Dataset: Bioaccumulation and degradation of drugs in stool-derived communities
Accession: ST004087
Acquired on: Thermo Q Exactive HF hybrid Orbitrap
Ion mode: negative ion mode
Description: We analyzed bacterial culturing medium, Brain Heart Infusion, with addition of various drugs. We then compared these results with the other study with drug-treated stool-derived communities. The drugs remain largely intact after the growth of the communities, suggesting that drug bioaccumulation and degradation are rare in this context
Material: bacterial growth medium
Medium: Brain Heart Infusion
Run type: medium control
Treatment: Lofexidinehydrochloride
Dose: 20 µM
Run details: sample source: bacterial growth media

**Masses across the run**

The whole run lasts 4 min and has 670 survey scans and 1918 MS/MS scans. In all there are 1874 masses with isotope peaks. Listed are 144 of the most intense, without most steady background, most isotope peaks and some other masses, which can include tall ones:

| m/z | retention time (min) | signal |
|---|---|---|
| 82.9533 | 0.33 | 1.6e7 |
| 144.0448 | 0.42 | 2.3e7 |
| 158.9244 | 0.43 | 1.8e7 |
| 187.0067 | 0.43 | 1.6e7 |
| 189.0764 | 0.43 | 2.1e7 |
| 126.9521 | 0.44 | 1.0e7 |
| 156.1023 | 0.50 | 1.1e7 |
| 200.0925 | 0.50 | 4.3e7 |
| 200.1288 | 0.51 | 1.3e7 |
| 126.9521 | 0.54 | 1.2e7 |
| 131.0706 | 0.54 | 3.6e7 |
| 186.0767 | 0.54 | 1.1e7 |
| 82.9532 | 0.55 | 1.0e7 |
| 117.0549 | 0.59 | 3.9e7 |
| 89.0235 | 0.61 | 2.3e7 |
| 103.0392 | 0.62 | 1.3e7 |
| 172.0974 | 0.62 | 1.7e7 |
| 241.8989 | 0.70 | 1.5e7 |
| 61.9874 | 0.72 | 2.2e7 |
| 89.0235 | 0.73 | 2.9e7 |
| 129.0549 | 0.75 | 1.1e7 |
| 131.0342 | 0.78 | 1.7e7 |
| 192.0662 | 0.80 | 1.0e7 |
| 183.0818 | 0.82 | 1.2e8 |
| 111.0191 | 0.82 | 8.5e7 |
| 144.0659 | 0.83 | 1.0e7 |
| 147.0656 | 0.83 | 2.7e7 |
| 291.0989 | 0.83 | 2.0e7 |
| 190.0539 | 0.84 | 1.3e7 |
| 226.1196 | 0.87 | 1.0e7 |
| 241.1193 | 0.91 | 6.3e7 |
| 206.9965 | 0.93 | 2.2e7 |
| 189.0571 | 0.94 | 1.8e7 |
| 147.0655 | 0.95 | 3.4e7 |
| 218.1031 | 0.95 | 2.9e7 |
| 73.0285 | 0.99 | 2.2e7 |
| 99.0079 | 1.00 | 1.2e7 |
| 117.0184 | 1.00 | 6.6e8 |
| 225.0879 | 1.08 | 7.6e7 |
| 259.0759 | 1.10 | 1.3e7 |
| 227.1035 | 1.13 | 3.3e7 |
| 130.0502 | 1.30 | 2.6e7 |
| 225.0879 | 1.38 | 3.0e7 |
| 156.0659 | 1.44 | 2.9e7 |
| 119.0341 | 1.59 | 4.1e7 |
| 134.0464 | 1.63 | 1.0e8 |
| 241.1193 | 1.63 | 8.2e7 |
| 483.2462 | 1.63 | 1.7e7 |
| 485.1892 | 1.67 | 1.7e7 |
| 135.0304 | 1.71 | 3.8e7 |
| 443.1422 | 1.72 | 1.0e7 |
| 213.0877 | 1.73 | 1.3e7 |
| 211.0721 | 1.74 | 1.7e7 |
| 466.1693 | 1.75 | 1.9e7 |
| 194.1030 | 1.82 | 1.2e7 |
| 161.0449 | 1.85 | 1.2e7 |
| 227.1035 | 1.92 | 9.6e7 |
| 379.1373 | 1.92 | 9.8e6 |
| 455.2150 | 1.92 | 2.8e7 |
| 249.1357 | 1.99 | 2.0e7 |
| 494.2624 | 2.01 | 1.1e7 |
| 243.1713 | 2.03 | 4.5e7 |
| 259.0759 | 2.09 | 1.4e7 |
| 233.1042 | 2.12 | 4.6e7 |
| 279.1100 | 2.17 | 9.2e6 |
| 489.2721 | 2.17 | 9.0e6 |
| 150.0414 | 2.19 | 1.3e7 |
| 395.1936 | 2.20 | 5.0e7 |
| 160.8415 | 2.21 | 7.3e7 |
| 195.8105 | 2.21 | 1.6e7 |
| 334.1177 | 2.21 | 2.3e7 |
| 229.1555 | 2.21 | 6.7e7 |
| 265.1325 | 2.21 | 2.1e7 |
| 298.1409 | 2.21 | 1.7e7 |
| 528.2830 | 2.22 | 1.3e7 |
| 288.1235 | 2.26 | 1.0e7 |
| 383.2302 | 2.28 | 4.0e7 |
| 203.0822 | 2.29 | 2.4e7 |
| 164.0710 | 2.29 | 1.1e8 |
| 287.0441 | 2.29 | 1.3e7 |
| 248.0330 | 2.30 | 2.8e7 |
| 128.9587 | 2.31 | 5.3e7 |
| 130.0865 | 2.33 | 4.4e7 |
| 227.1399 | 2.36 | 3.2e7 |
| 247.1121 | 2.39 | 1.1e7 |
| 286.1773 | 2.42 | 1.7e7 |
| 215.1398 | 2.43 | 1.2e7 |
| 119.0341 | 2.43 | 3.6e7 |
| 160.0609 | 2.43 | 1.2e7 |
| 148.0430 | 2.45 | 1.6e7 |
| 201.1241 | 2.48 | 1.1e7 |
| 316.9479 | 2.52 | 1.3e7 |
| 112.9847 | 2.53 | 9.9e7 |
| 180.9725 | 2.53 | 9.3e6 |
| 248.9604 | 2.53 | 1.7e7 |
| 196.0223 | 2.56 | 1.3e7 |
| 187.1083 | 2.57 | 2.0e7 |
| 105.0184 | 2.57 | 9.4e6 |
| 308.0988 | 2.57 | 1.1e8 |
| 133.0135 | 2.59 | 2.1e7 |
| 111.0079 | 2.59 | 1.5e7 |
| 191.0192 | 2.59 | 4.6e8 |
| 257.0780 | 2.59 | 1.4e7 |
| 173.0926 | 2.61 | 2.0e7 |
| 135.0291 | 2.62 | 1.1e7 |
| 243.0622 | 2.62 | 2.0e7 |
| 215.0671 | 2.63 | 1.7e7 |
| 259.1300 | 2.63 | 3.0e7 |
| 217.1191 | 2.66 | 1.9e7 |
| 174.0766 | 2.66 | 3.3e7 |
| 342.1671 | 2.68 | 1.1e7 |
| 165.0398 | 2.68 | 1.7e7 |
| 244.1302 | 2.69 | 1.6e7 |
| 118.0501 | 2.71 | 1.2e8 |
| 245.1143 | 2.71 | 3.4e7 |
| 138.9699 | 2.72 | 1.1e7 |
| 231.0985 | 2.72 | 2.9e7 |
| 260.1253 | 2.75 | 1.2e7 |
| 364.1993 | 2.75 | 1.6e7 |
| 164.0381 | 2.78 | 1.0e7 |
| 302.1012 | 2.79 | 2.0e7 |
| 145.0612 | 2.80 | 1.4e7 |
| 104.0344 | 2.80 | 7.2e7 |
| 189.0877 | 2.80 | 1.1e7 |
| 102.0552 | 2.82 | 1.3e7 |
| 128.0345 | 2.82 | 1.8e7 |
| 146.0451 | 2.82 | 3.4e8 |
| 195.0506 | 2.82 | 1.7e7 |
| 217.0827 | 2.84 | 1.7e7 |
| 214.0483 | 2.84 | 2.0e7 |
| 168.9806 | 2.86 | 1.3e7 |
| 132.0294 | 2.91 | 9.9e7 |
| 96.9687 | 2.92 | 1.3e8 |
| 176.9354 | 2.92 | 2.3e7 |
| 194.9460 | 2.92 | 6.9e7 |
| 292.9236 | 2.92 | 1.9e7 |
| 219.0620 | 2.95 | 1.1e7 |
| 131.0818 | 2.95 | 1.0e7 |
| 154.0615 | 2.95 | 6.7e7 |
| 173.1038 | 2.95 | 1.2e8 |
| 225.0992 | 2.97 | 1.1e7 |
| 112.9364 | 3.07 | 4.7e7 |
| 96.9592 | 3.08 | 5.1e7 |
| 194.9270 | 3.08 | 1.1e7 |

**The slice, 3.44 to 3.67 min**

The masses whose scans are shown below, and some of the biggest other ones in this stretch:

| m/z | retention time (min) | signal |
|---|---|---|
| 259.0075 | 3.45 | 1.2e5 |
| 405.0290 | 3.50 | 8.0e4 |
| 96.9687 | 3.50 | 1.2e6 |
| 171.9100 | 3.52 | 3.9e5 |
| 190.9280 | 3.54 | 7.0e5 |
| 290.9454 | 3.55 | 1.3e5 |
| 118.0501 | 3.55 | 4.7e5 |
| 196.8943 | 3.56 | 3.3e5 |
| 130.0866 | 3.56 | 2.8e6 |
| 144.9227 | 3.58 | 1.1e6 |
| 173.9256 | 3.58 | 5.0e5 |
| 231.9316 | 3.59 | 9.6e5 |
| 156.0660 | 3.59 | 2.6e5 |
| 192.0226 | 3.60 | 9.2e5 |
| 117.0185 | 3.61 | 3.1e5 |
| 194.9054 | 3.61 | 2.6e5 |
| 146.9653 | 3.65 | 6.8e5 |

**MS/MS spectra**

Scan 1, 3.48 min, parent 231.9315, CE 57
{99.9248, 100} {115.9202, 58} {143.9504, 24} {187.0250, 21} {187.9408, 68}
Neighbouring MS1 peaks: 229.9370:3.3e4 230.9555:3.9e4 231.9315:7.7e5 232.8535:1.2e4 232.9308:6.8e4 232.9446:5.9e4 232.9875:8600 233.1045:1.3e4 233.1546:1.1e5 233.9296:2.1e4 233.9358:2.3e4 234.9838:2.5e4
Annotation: Reads as inorganic or metal-containing ion.

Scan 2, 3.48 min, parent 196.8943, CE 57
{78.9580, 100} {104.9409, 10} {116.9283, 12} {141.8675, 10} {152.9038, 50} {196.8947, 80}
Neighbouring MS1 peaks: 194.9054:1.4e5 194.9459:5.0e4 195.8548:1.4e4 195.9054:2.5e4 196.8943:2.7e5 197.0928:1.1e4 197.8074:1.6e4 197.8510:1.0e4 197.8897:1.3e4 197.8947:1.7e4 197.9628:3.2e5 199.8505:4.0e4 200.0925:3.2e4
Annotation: Precursor loses CO2 to 152.9038. Formula: undetermined. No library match.

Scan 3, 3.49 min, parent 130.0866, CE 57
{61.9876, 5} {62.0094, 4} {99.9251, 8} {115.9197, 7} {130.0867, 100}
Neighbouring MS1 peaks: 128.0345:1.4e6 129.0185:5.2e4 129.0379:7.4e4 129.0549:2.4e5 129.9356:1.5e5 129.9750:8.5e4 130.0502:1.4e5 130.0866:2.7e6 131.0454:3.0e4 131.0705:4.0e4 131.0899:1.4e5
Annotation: Tentative composition C6H12NO2-.

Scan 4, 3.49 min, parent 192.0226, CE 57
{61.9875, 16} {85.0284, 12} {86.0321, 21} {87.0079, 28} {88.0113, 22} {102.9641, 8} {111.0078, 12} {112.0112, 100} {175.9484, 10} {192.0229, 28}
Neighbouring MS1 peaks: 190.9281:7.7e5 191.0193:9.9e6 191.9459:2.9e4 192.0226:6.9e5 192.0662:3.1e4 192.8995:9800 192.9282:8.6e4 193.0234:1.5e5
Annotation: Ion formula C6H7O7-; adduct and structure open. The selected precursor is its M+1 isotope peak.

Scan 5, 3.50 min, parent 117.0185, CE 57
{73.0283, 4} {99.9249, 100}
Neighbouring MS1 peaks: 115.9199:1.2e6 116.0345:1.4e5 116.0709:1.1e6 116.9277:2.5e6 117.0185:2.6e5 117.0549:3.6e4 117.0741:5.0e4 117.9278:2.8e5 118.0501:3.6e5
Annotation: Ion formula C4H5O4-; adduct and structure open. The spectrum may be mixed.

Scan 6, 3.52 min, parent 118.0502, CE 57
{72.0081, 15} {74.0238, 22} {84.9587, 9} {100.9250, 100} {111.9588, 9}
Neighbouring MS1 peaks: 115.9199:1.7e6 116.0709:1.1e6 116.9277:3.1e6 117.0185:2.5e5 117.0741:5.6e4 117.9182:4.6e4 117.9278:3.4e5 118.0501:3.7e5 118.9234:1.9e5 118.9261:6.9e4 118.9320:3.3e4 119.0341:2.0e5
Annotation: Ion formula C4H8NO3-; adduct and structure open. The spectrum may be mixed.

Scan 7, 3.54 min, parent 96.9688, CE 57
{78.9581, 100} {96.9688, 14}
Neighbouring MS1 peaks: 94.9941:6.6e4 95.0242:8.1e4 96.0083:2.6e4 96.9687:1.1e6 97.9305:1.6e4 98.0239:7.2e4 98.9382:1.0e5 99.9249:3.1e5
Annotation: Tentative composition CH2ClO3-. A better scan would help confirm this.
Fragment ions:
- m/z 78.9581 CClO2- (H2O lost)
- m/z 96.9688 precursor

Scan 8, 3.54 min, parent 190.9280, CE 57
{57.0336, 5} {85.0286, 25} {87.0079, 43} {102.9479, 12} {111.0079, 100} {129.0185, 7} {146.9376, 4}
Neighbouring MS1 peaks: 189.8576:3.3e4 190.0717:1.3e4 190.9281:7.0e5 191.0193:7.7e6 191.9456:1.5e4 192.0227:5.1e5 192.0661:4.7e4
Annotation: Reads as inorganic or metal-containing ion. A better scan would help confirm this. The spectrum may be mixed.

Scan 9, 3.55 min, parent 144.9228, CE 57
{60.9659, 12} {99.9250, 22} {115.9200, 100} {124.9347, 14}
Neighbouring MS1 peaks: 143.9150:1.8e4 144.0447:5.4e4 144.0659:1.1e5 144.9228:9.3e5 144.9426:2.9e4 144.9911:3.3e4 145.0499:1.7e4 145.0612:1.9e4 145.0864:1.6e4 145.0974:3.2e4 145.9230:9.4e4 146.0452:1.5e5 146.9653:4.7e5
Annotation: Reads as inorganic or metal-containing ion.

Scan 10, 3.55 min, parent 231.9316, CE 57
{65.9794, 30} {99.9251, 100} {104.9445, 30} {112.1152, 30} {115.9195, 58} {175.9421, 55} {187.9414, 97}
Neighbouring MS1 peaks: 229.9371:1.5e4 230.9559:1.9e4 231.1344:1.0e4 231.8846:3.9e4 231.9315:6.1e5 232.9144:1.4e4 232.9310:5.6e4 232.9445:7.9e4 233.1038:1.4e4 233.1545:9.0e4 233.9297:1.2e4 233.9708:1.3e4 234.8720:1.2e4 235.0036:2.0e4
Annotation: Reads as inorganic or metal-containing ion.

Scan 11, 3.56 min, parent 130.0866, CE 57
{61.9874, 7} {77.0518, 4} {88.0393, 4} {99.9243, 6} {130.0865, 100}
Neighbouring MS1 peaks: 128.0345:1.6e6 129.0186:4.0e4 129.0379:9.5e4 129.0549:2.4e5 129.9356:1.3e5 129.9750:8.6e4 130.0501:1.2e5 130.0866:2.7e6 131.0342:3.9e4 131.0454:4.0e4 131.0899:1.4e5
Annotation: Tentative composition C6H12NO2-.

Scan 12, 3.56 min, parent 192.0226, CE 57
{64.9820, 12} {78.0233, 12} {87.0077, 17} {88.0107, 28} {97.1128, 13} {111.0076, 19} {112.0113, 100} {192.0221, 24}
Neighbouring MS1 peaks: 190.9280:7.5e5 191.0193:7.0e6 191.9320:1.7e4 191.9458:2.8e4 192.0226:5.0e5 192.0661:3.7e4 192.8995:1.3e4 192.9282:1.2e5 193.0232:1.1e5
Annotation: Ion formula C6H7O7-; adduct and structure open. The selected precursor is its M+1 isotope peak.

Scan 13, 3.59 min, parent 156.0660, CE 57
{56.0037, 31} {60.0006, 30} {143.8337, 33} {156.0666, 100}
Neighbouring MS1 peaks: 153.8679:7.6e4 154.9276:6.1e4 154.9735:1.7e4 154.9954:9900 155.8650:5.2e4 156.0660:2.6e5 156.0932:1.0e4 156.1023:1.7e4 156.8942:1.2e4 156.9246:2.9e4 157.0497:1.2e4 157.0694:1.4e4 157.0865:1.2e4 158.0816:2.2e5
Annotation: Tentative composition C7H10NO3-.

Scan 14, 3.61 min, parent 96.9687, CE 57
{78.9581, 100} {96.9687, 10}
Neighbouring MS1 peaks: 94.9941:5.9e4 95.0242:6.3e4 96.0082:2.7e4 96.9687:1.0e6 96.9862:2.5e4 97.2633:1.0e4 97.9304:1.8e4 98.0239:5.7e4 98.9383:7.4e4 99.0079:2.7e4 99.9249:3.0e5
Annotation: Tentative composition CH2ClO3-. A better scan would help confirm this.
Fragment ions:
- m/z 78.9581 CClO2- (H2O lost)
- m/z 96.9687 precursor

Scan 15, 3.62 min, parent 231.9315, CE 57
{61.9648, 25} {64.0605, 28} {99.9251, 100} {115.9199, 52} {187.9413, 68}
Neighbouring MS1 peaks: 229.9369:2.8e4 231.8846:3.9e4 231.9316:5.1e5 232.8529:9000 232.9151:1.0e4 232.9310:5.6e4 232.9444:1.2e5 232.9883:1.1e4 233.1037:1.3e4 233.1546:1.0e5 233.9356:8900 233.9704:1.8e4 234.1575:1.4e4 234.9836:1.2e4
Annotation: Reads as inorganic or metal-containing ion.

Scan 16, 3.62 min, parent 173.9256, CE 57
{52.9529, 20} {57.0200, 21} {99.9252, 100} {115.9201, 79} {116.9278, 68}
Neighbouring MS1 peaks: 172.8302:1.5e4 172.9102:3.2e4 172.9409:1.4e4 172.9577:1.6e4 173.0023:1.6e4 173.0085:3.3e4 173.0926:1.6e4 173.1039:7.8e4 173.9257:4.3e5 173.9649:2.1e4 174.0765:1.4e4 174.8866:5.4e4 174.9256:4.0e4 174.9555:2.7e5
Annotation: Reads as metal adduct ion.

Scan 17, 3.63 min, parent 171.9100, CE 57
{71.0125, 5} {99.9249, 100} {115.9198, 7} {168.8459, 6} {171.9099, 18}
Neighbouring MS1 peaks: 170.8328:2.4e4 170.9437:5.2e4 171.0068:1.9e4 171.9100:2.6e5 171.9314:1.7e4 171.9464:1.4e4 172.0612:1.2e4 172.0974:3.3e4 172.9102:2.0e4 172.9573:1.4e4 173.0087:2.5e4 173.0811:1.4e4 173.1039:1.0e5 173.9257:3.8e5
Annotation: Reads as inorganic or metal-containing ion.

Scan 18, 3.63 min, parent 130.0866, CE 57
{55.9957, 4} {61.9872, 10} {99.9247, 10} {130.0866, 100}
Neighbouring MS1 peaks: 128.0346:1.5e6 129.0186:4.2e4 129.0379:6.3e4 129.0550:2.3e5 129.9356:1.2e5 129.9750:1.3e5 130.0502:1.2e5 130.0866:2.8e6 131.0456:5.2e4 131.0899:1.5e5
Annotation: Tentative composition C6H12NO2-.

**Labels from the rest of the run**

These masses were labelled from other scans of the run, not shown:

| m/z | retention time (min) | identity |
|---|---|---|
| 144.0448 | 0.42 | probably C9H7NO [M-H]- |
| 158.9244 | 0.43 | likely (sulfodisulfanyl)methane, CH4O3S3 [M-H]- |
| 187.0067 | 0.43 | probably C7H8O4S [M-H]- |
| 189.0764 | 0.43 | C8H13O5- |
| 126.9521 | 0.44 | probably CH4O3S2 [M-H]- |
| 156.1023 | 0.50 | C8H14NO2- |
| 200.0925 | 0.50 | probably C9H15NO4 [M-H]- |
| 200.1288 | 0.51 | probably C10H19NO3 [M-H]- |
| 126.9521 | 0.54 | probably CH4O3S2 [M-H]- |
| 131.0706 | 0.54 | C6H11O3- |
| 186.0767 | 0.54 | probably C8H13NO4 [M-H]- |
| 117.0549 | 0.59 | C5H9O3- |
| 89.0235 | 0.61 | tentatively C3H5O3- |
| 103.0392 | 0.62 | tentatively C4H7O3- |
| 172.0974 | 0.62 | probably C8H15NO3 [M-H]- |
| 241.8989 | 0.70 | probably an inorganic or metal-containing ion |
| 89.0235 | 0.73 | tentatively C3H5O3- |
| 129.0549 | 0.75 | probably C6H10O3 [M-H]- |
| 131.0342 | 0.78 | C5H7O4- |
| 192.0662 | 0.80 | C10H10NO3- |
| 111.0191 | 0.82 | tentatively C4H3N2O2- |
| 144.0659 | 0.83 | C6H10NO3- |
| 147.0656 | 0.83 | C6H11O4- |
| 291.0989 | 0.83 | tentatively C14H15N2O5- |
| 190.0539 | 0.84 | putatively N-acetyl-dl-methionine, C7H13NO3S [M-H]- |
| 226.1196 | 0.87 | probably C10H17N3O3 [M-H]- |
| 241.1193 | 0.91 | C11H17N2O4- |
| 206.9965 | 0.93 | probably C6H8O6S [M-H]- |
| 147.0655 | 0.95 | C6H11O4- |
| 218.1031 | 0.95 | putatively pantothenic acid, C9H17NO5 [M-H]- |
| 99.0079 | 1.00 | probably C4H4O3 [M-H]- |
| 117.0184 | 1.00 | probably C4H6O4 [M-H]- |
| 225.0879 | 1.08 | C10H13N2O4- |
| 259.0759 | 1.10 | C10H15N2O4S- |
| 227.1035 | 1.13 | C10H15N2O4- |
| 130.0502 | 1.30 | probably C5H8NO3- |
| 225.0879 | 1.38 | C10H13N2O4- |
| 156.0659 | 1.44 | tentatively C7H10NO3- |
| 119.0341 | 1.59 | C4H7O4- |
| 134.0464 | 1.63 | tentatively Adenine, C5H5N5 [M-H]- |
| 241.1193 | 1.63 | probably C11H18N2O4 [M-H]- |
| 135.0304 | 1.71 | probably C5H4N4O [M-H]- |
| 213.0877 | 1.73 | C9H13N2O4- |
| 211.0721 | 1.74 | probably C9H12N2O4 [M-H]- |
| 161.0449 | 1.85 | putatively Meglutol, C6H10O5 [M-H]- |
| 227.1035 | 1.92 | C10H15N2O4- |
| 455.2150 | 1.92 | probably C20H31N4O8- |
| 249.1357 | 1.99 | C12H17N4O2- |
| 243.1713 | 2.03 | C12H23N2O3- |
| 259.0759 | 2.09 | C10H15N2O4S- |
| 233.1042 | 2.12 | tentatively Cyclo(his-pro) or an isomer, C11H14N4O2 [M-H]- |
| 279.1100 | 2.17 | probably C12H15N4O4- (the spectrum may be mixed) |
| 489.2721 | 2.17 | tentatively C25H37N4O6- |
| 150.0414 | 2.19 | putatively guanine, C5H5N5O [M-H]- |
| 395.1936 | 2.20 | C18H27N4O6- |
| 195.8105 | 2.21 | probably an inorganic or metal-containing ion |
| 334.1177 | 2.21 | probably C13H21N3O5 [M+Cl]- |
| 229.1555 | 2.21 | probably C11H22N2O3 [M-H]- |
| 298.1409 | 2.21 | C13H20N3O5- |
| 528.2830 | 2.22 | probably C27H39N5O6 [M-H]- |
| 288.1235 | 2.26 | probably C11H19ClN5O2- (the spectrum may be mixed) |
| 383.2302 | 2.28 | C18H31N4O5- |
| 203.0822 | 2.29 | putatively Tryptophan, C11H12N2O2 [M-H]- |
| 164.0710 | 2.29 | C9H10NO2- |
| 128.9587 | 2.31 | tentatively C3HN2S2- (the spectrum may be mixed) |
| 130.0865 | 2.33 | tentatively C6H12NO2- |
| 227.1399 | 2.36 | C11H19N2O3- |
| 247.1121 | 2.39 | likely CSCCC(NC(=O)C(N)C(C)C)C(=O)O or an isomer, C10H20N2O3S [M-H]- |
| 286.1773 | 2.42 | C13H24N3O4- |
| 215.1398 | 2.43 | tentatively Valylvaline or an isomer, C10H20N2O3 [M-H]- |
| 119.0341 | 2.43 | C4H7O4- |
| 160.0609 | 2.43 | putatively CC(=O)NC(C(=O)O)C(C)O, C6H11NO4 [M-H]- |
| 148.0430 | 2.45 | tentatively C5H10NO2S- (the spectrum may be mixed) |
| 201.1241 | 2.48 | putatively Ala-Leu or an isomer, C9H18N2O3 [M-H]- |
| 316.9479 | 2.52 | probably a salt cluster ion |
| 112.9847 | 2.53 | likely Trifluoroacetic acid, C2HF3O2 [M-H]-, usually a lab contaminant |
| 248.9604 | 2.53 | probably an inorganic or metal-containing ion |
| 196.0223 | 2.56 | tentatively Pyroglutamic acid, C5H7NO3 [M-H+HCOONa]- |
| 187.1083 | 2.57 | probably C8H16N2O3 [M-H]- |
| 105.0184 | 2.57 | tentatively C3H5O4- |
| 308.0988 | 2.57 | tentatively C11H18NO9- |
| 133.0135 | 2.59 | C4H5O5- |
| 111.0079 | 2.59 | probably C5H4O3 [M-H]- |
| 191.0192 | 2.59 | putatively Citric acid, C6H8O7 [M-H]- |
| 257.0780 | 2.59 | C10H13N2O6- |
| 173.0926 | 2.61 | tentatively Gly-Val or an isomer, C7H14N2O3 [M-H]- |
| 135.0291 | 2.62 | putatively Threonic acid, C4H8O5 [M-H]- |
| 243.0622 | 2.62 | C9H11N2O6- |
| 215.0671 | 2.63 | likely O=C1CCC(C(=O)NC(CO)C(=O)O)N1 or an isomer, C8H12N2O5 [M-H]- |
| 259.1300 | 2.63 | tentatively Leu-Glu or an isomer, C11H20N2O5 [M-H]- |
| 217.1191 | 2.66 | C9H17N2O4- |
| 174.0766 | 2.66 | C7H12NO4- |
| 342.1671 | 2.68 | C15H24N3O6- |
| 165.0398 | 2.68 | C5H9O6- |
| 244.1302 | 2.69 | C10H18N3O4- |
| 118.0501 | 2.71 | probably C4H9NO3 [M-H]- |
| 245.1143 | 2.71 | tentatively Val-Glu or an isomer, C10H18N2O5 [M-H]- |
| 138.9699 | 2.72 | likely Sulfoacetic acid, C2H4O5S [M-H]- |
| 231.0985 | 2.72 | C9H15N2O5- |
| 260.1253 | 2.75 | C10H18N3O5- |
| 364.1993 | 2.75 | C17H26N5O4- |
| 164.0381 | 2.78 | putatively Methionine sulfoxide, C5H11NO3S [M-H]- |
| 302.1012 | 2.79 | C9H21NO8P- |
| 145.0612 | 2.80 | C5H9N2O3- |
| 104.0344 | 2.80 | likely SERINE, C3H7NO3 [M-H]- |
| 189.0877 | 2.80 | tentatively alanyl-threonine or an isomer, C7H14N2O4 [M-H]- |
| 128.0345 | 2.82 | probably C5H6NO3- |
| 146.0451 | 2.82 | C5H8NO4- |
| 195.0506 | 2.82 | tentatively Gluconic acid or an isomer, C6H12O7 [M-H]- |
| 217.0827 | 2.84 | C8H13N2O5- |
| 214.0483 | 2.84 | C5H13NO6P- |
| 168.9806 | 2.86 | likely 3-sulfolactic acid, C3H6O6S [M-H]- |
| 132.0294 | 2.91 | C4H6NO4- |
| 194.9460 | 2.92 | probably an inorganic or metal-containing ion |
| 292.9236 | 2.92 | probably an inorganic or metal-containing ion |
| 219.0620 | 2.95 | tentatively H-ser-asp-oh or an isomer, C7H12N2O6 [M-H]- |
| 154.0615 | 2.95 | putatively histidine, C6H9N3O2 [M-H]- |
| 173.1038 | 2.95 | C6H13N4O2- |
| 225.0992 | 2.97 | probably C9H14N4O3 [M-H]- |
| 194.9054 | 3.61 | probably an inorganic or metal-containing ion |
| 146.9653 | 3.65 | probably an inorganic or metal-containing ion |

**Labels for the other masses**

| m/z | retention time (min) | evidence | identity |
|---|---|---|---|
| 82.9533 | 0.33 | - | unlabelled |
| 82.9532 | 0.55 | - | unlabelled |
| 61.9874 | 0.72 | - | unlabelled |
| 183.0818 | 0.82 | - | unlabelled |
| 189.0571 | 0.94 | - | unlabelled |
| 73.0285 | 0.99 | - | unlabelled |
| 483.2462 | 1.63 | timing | probably [2M-H]- of the molecule that gives 241.1193 (C11H18N2O4) |
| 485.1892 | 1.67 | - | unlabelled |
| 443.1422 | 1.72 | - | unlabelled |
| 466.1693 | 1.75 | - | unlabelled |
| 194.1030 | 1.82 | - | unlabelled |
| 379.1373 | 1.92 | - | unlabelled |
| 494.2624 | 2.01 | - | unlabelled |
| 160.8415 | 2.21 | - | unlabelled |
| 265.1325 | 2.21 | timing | probably [M+Cl]- of the molecule that gives 229.1555 (C11H22N2O3) |
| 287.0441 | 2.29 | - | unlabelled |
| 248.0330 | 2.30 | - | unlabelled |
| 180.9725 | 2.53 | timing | probably [M-H+HCOONa]- of the molecule that gives 112.9847 (likely Trifluoroacetic acid), usually a lab contaminant |
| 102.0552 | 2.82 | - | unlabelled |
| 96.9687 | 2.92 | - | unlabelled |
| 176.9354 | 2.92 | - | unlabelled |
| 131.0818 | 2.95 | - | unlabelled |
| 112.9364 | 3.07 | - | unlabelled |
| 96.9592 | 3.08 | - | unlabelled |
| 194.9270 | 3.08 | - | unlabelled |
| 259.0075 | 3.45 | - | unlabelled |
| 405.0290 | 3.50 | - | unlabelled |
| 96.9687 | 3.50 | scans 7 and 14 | tentatively CH2ClO3- |
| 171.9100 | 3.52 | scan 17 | probably an inorganic or metal-containing ion |
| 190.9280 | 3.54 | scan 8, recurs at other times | probably an inorganic or metal-containing ion (perhaps background, or a peak's tail) |
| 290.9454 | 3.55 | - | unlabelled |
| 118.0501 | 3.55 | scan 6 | probably C4H8NO3- (the spectrum may be mixed) |
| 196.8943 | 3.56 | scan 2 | unlabelled |
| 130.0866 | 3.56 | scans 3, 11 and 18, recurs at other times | tentatively C6H12NO2- (perhaps background, or a peak's tail) |
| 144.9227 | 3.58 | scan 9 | probably an inorganic or metal-containing ion |
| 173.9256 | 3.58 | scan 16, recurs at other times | probably a metal adduct ion (perhaps background, or a peak's tail) |
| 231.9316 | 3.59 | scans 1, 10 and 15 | probably an inorganic or metal-containing ion |
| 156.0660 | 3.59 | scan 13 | tentatively C7H10NO3- |
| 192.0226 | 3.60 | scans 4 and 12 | perhaps an isotope peak of C6H7O7- |
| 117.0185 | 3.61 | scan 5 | probably C4H5O4- (the spectrum may be mixed) |

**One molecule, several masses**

- At 1.63 min, 2 masses probably come from one molecule, C11H18N2O4: 241.1193 [M-H]- and 483.2462 [2M-H]-.
- At 2.21 min, 2 masses probably come from one molecule, C11H22N2O3: 229.1555 [M-H]- and 265.1325 [M+Cl]-.
- At 2.53 min, 2 masses probably come from one molecule, likely Trifluoroacetic acid (C2HF3O2), usually a lab contaminant: 112.9847 [M-H]- and 180.9725 [M-H+HCOONa]-.